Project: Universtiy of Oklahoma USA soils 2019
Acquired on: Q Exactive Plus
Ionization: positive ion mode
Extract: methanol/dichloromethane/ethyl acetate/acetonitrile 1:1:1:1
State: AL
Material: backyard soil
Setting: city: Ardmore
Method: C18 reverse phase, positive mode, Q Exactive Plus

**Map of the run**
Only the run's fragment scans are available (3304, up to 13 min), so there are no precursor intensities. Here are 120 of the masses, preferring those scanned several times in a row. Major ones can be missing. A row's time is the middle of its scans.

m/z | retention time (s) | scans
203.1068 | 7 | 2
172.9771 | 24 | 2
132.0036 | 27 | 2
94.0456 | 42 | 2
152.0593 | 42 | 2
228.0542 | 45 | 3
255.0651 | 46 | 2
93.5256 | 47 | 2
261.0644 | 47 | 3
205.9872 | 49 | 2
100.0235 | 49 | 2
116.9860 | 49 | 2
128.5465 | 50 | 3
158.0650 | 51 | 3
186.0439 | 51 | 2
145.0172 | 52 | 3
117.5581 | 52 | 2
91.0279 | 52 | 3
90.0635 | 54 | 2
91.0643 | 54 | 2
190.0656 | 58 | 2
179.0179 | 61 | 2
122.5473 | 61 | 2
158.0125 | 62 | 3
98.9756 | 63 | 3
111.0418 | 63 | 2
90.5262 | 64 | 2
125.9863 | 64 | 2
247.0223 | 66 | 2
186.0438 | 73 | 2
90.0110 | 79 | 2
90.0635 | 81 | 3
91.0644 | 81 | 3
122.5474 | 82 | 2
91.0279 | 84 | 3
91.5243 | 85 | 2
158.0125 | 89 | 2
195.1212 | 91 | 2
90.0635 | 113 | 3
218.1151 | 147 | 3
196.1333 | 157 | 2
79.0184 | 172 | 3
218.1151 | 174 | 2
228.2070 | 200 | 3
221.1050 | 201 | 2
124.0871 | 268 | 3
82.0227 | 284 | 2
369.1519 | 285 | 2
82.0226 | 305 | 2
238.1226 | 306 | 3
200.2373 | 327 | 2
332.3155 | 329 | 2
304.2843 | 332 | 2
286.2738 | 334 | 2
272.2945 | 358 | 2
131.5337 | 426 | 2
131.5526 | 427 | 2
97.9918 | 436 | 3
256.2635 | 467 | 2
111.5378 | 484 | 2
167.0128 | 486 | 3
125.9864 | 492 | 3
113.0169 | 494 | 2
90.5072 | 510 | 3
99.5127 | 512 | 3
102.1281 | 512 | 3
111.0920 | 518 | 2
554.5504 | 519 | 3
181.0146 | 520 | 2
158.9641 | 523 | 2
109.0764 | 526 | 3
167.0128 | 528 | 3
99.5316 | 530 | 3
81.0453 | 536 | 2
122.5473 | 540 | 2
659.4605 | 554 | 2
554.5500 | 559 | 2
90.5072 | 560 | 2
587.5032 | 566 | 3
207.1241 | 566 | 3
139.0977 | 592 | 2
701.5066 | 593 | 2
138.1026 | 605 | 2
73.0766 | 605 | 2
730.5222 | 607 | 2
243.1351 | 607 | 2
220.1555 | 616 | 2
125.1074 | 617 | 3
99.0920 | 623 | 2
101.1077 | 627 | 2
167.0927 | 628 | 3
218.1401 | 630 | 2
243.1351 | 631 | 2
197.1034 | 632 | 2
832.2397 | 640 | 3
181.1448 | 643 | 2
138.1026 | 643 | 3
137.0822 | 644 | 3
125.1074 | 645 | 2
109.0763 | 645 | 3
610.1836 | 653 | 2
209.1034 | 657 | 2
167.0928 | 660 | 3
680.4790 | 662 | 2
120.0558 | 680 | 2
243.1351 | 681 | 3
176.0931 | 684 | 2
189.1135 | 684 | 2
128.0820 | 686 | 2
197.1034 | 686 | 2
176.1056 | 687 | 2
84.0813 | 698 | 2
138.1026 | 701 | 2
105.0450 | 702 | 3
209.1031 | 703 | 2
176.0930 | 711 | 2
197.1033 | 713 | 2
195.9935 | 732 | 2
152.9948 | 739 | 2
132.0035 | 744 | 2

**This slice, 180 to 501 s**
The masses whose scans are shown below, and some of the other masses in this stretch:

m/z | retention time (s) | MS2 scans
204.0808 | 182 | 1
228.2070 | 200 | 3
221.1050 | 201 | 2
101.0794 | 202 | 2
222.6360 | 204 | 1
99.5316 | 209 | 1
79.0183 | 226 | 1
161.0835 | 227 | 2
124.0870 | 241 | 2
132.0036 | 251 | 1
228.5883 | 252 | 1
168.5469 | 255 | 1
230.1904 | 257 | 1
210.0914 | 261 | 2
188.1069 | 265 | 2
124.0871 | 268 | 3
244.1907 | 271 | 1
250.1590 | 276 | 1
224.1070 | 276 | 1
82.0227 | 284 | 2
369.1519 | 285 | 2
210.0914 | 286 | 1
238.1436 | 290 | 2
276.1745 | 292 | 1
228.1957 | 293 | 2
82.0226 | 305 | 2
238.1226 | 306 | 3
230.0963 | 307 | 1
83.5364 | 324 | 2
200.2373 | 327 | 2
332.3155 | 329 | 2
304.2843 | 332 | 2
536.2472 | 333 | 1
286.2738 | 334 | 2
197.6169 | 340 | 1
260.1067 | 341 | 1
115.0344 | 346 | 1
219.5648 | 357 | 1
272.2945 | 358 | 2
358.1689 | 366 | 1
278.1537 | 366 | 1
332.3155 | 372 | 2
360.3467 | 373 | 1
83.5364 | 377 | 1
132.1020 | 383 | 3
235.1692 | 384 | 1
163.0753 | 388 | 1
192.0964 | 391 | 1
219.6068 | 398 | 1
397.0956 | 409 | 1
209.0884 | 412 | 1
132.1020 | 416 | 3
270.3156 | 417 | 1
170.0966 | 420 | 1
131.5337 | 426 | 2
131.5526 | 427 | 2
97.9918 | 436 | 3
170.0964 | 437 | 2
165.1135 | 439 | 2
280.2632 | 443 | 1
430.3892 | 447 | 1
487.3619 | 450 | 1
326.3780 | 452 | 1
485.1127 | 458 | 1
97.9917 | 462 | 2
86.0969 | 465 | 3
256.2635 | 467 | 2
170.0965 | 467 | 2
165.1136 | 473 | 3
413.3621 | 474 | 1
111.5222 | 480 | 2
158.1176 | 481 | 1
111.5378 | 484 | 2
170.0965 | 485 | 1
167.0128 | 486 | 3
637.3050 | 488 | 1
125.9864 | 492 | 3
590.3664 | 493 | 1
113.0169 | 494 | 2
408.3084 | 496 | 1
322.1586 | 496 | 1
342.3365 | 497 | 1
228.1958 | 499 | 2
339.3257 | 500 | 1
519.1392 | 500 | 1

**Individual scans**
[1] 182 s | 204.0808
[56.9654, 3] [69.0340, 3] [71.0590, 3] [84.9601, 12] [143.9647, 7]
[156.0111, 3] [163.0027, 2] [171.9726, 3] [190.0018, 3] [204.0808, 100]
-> By mass alone: 69.0340 C4H5O+.

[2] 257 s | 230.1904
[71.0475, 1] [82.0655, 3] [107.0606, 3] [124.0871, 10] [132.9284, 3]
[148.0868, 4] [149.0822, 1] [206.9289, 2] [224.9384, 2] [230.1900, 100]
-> By mass alone: 82.0655 C5H8N+.

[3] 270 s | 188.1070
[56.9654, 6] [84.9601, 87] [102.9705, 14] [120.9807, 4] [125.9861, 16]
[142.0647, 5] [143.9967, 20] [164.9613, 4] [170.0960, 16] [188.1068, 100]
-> Likely formula C12H13NO ([M+H]+, ion C12H14NO+). Much of the strong signal is not assigned to this ion.

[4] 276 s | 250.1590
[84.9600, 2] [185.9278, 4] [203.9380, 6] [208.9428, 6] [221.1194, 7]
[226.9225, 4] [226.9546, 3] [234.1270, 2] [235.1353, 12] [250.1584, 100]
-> Best ion formula, uncertain: C18H20N+.

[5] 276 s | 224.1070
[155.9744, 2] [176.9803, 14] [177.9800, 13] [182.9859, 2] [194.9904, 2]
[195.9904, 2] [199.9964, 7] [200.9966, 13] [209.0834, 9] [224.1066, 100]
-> Best ion formula, uncertain: C15H14NO+.

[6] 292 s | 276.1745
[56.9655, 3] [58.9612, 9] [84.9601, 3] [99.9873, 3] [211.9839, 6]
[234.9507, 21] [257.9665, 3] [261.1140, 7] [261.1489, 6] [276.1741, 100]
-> No annotation.

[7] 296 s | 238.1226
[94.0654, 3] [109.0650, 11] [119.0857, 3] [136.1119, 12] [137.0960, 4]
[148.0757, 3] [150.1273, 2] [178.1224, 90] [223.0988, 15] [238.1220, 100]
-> Ion formula C16H16NO+; adduct and structure open.

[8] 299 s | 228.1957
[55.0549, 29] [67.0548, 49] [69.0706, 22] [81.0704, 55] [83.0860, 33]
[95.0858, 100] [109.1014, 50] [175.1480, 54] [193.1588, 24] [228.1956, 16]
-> Ion formula C13H26NO2+; adduct and structure open.
Fragment ions:
  55.0549: C4H7+
  67.0548: C5H7+
  69.0706: C5H9+
  81.0704: C6H9+
  83.0860: C6H11+
  95.0858: C7H11+
  109.1014: C8H13+
  175.1480: C13H19+ loss of 2 H2O + NH3
  193.1588: C13H21O+ loss of H2O + NH3
  228.1956: C13H26NO2+ precursor

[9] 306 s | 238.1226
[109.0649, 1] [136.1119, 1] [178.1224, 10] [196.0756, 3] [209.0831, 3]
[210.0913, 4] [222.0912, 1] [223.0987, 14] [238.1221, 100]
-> Ion formula C16H16NO+; adduct and structure open.
Fragment ions:
  109.0649: C7H9O+
  196.0756: C13H10NO+ loss of C3H6
  209.0831: C14H11NO+•
  210.0913: C14H12NO+ loss of C2H4
  222.0912: C15H12NO+ loss of CH4
  223.0987: C15H13NO+•
  238.1221: C16H16NO+ precursor

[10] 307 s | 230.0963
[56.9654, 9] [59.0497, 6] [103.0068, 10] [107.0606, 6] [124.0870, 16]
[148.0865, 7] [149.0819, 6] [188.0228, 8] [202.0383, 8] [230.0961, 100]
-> By mass alone: 124.0870 C6H10N3+, 107.0606 C6H7N2+, 59.0497 C3H7O+.

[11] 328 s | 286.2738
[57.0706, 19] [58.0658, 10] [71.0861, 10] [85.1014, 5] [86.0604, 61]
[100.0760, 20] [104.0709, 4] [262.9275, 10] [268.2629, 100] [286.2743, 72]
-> Likely formula C17H35NO2 ([M+H]+, ion C17H36NO2+).
Fragment ions:
  57.0706: C4H9+
  58.0658: C3H8N+
  71.0861: C5H11+
  85.1014: C6H13+
  86.0604: C4H8NO+
  100.0760: C5H10NO+
  104.0709: C4H10NO2+
  268.2629: C17H34NO+ loss of H2O
  286.2743: C17H36NO2+ precursor

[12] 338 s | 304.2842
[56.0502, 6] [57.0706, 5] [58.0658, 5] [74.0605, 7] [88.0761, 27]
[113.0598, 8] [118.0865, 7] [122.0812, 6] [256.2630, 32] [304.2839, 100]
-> Ion formula C17H38NO3+; adduct and structure open. Class: Organonitrogen compounds.
Fragment ions:
  56.0502: C3H6N+
  57.0706: C4H9+
  58.0658: C3H8N+
  74.0605: C3H8NO+
  88.0761: C4H10NO+
  113.0598: C6H9O2+
  118.0865: C5H12NO2+
  122.0812: C4H12NO3+
  256.2630: C16H34NO+ loss of CH4O2
  304.2839: C17H38NO3+ precursor

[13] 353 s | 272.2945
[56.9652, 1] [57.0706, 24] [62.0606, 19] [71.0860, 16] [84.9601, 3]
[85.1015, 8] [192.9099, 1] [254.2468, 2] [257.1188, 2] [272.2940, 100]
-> Ion formula C17H38NO+; adduct and structure open.
Fragment ions:
  57.0706: C4H9+
  62.0606: C2H8NO+
  71.0860: C5H11+
  85.1015: C6H13+
  272.2940: C17H38NO+ precursor

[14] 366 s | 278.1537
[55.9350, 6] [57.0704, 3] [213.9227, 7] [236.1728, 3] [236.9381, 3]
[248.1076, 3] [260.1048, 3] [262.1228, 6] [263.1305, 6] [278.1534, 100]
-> By mass alone: 57.0704 C4H9+.

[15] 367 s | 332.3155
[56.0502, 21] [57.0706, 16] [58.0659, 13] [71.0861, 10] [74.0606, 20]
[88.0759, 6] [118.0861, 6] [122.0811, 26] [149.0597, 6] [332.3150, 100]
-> Ion formula C19H42NO3+; adduct and structure open. Class: Organonitrogen compounds.
Fragment ions:
  56.0502: C3H6N+
  57.0706: C4H9+
  58.0659: C3H8N+
  71.0861: C5H11+
  74.0606: C3H8NO+
  88.0759: C4H10NO+
  118.0861: C5H12NO2+
  122.0811: C4H12NO3+
  332.3150: C19H42NO3+ precursor
Structure candidates for C19H42NO3 [M]+, most likely first:
  0.15 CCCCCCCCCCCCCCC[N+](O)(CCO)CCO (in silico)
  0.85 other

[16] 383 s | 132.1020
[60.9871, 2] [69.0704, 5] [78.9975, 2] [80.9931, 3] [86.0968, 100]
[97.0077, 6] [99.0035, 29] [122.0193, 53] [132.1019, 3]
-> Likely formula C6H13NO2 ([M+H]+, ion C6H14NO2+). Class: Carboxylic acids and derivatives.
Fragment ions:
  69.0704: C5H9+ loss of CH5NO2
  86.0968: C5H12N+ loss of CH2O2
  132.1019: C6H14NO2+ precursor
Structure candidates for C6H13NO2 [M+H]+, most likely first:
  0.30 Leucine, CC(C)CC(N)C(=O)O
  0.13 Isoleucine, CCC(C)C(N)C(=O)O
  0.03 Norleucine, CCCCC(N)C(=O)O
  0.54 other

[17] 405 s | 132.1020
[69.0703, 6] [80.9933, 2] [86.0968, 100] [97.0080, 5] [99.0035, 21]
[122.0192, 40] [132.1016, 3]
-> Likely formula C6H13NO2 ([M+H]+, ion C6H14NO2+). Class: Carboxylic acids and derivatives.
Fragment ions:
  69.0703: C5H9+ loss of CH5NO2
  86.0968: C5H12N+ loss of CH2O2
  132.1016: C6H14NO2+ precursor
Structure candidates for C6H13NO2 [M+H]+, most likely first:
  0.30 Leucine, CC(C)CC(N)C(=O)O
  0.13 Isoleucine, CCC(C)C(N)C(=O)O
  0.03 Norleucine, CCCCC(N)C(=O)O
  0.54 other

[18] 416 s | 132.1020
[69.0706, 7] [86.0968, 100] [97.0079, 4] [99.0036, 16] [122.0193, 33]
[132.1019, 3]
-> Likely formula C6H13NO2 ([M+H]+, ion C6H14NO2+). Class: Carboxylic acids and derivatives.
Fragment ions:
  69.0706: C5H9+ loss of CH5NO2
  86.0968: C5H12N+ loss of CH2O2
  132.1019: C6H14NO2+ precursor
Structure candidates for C6H13NO2 [M+H]+, most likely first:
  0.30 Leucine, CC(C)CC(N)C(=O)O
  0.13 Isoleucine, CCC(C)C(N)C(=O)O
  0.03 Norleucine, CCCCC(N)C(=O)O
  0.54 other

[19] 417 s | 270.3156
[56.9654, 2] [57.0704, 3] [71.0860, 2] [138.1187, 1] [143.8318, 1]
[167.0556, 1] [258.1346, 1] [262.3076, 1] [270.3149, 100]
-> Ion formula C18H40N+; adduct and structure open.

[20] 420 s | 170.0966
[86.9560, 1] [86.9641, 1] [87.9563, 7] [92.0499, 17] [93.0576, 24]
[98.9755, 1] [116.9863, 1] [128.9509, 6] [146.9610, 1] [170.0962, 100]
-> Ion formula C12H12N+; adduct and structure open. Class: Benzene and substituted derivatives.
Fragment ions:
  92.0499: C6H6N+ loss of C6H6
  93.0576: C6H7N+•
  170.0962: C12H12N+ precursor

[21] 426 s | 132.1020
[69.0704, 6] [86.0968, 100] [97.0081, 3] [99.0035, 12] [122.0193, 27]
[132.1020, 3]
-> Likely formula C6H13NO2 ([M+H]+, ion C6H14NO2+). Class: Carboxylic acids and derivatives.
Fragment ions:
  69.0704: C5H9+ loss of CH5NO2
  86.0968: C5H12N+ loss of CH2O2
  132.1020: C6H14NO2+ precursor
Structure candidates for C6H13NO2 [M+H]+, most likely first:
  0.30 Leucine, CC(C)CC(N)C(=O)O
  0.13 Isoleucine, CCC(C)C(N)C(=O)O
  0.03 Norleucine, CCCCC(N)C(=O)O
  0.54 other

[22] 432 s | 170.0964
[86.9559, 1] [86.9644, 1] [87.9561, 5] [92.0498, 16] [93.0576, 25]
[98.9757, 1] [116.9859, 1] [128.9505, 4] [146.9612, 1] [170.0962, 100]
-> Ion formula C12H12N+; adduct and structure open. Class: Benzene and substituted derivatives.
Fragment ions:
  92.0498: C6H6N+ loss of C6H6
  93.0576: C6H7N+•
  170.0962: C12H12N+ precursor

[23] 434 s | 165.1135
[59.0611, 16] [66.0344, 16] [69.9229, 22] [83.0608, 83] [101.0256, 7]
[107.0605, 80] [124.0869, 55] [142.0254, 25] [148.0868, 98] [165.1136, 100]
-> Ion formula C8H13N4+; adduct and structure open.
Fragment ions:
  59.0611: C2H7N2+
  66.0344: C4H4N+ loss of C4H9N3
  83.0608: C4H7N2+ loss of C4H6N2
  107.0605: C6H7N2+ loss of C2H6N2
  124.0869: C6H10N3+ loss of C2H3N
  148.0868: C8H10N3+ loss of NH3
  165.1136: C8H13N4+ precursor

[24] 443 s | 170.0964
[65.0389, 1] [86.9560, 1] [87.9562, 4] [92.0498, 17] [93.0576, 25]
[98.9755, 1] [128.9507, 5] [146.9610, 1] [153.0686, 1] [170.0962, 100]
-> Ion formula C12H12N+; adduct and structure open. Class: Benzene and substituted derivatives.
Fragment ions:
  92.0498: C6H6N+ loss of C6H6
  93.0576: C6H7N+•
  170.0962: C12H12N+ precursor

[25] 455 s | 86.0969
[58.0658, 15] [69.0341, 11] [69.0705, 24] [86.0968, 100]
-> Ion formula C5H12N+; adduct and structure open. May be an in-source fragment.
Fragment ions:
  58.0658: C3H8N+ loss of C2H4
  69.0705: C5H9+ loss of NH3
  86.0968: C5H12N+ precursor

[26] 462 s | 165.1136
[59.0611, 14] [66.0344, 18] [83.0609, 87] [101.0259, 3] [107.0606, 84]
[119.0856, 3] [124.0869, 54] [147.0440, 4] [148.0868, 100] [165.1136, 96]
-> Ion formula C8H13N4+; adduct and structure open.
Fragment ions:
  59.0611: C2H7N2+
  66.0344: C4H4N+ loss of C4H9N3
  83.0609: C4H7N2+ loss of C4H6N2
  107.0606: C6H7N2+ loss of C2H6N2
  124.0869: C6H10N3+ loss of C2H3N
  148.0868: C8H10N3+ loss of NH3
  165.1136: C8H13N4+ precursor

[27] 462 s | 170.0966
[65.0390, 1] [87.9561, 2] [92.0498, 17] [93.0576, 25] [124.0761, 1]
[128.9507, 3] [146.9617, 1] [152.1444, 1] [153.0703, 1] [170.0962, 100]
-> Ion formula C12H12N+; adduct and structure open. Class: Benzene and substituted derivatives.
Fragment ions:
  92.0498: C6H6N+ loss of C6H6
  93.0576: C6H7N+•
  170.0962: C12H12N+ precursor

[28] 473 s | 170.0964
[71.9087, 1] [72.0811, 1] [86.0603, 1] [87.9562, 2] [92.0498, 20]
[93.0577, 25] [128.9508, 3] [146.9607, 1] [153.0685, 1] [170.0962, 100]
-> Ion formula C12H12N+; adduct and structure open. Class: Benzene and substituted derivatives.
Fragment ions:
  92.0498: C6H6N+ loss of C6H6
  93.0577: C6H7N+•
  170.0962: C12H12N+ precursor

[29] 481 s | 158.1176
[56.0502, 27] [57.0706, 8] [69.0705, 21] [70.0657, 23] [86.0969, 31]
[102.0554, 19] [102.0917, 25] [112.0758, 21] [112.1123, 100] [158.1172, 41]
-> Likely formula C8H15NO2 ([M+H]+, ion C8H16NO2+).
Fragment ions:
  56.0502: C3H6N+
  57.0706: C4H9+
  69.0705: C5H9+ loss of C3H7NO2
  70.0657: C4H8N+ loss of C4H8O2
  86.0969: C5H12N+ loss of C3H4O2
  102.0554: C4H8NO2+ loss of C4H8
  102.0917: C5H12NO+ loss of C3H4O
  112.0758: C6H10NO+ loss of C2H6O
  112.1123: C7H14N+ loss of CH2O2
  158.1172: C8H16NO2+ precursor
Structure candidates for C8H15NO2 [M+H]+, most likely first:
  0.12 2-(ethenylamino)-4-methylpentanoic acid, C=CNC(CC(C)C)C(=O)O
  0.04 2-methyl-4-(2-methylpropyl)-1,3-oxazolidin-5-one, CC(C)CC1NC(C)OC1=O
  0.84 other

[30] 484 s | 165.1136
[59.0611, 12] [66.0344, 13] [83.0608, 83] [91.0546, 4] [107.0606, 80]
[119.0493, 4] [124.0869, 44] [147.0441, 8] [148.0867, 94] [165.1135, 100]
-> Ion formula C8H13N4+; adduct and structure open.
Fragment ions:
  59.0611: C2H7N2+
  66.0344: C4H4N+ loss of C4H9N3
  83.0608: C4H7N2+ loss of C4H6N2
  107.0606: C6H7N2+ loss of C2H6N2
  124.0869: C6H10N3+ loss of C2H3N
  148.0867: C8H10N3+ loss of NH3
  165.1135: C8H13N4+ precursor

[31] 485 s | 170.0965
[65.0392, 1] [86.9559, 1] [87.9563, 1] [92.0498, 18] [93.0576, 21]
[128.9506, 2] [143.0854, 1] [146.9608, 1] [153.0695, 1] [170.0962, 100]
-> Ion formula C12H12N+; adduct and structure open. Class: Benzene and substituted derivatives.
Fragment ions:
  92.0498: C6H6N+ loss of C6H6
  93.0576: C6H7N+•
  170.0962: C12H12N+ precursor

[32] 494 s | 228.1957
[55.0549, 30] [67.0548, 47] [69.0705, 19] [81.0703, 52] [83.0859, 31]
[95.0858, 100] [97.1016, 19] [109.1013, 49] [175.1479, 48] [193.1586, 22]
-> Ion formula C13H26NO2+; adduct and structure open.
Fragment ions:
  55.0549: C4H7+
  67.0548: C5H7+
  69.0705: C5H9+
  81.0703: C6H9+
  83.0859: C6H11+
  95.0858: C7H11+
  97.1016: C7H13+
  109.1013: C8H13+
  175.1479: C13H19+ loss of 2 H2O + NH3
  193.1586: C13H21O+ loss of H2O + NH3

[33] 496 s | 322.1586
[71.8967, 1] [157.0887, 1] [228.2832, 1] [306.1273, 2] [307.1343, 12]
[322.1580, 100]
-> Candidate ion formulas, none certain: C16H24N3O2S+, score 0.52. Top candidate: [M+H]+ of C16H23N3O2S.

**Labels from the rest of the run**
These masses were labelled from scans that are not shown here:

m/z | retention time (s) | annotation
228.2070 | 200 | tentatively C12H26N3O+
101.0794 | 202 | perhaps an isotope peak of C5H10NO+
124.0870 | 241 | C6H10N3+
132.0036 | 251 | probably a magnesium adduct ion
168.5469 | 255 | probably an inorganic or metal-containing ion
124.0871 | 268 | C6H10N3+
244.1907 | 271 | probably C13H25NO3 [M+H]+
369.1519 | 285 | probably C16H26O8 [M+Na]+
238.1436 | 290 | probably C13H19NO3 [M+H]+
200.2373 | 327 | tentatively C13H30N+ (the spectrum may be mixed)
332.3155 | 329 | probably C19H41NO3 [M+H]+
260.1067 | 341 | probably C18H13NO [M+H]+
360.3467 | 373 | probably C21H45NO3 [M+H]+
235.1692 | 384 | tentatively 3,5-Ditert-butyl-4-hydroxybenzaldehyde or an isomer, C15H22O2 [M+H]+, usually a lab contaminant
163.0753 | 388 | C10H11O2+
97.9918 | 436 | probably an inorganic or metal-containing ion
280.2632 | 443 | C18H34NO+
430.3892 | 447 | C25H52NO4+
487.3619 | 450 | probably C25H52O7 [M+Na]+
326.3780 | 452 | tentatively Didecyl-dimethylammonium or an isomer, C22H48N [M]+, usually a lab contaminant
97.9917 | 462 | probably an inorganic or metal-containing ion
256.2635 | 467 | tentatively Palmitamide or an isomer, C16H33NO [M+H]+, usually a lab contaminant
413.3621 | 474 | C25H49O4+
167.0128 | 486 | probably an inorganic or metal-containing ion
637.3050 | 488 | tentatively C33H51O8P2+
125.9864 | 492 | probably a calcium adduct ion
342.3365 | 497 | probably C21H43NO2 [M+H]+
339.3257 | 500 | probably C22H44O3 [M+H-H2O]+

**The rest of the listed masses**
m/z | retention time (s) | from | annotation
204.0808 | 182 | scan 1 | not assigned
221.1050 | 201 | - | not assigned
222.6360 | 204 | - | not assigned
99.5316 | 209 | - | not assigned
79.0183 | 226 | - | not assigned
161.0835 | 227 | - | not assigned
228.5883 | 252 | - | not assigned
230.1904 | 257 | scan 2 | not assigned
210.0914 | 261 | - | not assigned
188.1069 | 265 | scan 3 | probably C12H13NO [M+H]+ (the spectrum may be mixed)
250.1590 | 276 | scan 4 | tentatively C18H20N+
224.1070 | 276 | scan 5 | tentatively C15H14NO+
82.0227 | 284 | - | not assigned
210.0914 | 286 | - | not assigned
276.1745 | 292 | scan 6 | not assigned
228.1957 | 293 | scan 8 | C13H26NO2+
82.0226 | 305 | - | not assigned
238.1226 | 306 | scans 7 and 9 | probably C16H16NO+
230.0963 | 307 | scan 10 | not assigned
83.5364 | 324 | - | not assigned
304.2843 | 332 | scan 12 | C17H38NO3+
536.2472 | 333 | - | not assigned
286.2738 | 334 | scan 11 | probably C17H35NO2 [M+H]+
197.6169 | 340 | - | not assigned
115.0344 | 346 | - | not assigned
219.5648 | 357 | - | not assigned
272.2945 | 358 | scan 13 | C17H38NO+
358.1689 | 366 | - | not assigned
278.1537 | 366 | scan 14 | not assigned
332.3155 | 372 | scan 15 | C19H42NO3+
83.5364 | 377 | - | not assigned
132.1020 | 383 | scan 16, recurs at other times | probably C6H13NO2 [M+H]+ (perhaps background, or a peak's tail)
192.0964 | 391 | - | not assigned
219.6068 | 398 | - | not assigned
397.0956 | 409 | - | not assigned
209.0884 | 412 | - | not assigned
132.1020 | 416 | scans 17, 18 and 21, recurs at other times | probably C6H13NO2 [M+H]+ (perhaps background, or a peak's tail)
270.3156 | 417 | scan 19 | probably C18H40N+
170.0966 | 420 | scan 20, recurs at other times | C12H12N+ (perhaps background, or a peak's tail)
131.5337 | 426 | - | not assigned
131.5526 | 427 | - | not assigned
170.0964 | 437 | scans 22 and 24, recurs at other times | C12H12N+ (perhaps background, or a peak's tail)
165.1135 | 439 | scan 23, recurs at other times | C8H13N4+ (perhaps background, or a peak's tail)
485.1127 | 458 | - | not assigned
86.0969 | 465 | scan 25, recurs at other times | C5H12N+ (perhaps background, or a peak's tail)
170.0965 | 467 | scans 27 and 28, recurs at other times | C12H12N+ (perhaps background, or a peak's tail)
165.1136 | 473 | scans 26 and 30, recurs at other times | C8H13N4+ (perhaps background, or a peak's tail)
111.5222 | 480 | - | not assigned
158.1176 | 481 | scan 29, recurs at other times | probably C8H15NO2 [M+H]+ (perhaps background, or a peak's tail)
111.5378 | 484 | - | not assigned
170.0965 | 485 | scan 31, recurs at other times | C12H12N+ (perhaps background, or a peak's tail)
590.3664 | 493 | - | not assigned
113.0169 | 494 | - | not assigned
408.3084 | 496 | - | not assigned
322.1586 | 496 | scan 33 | not assigned
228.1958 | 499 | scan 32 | C13H26NO2+
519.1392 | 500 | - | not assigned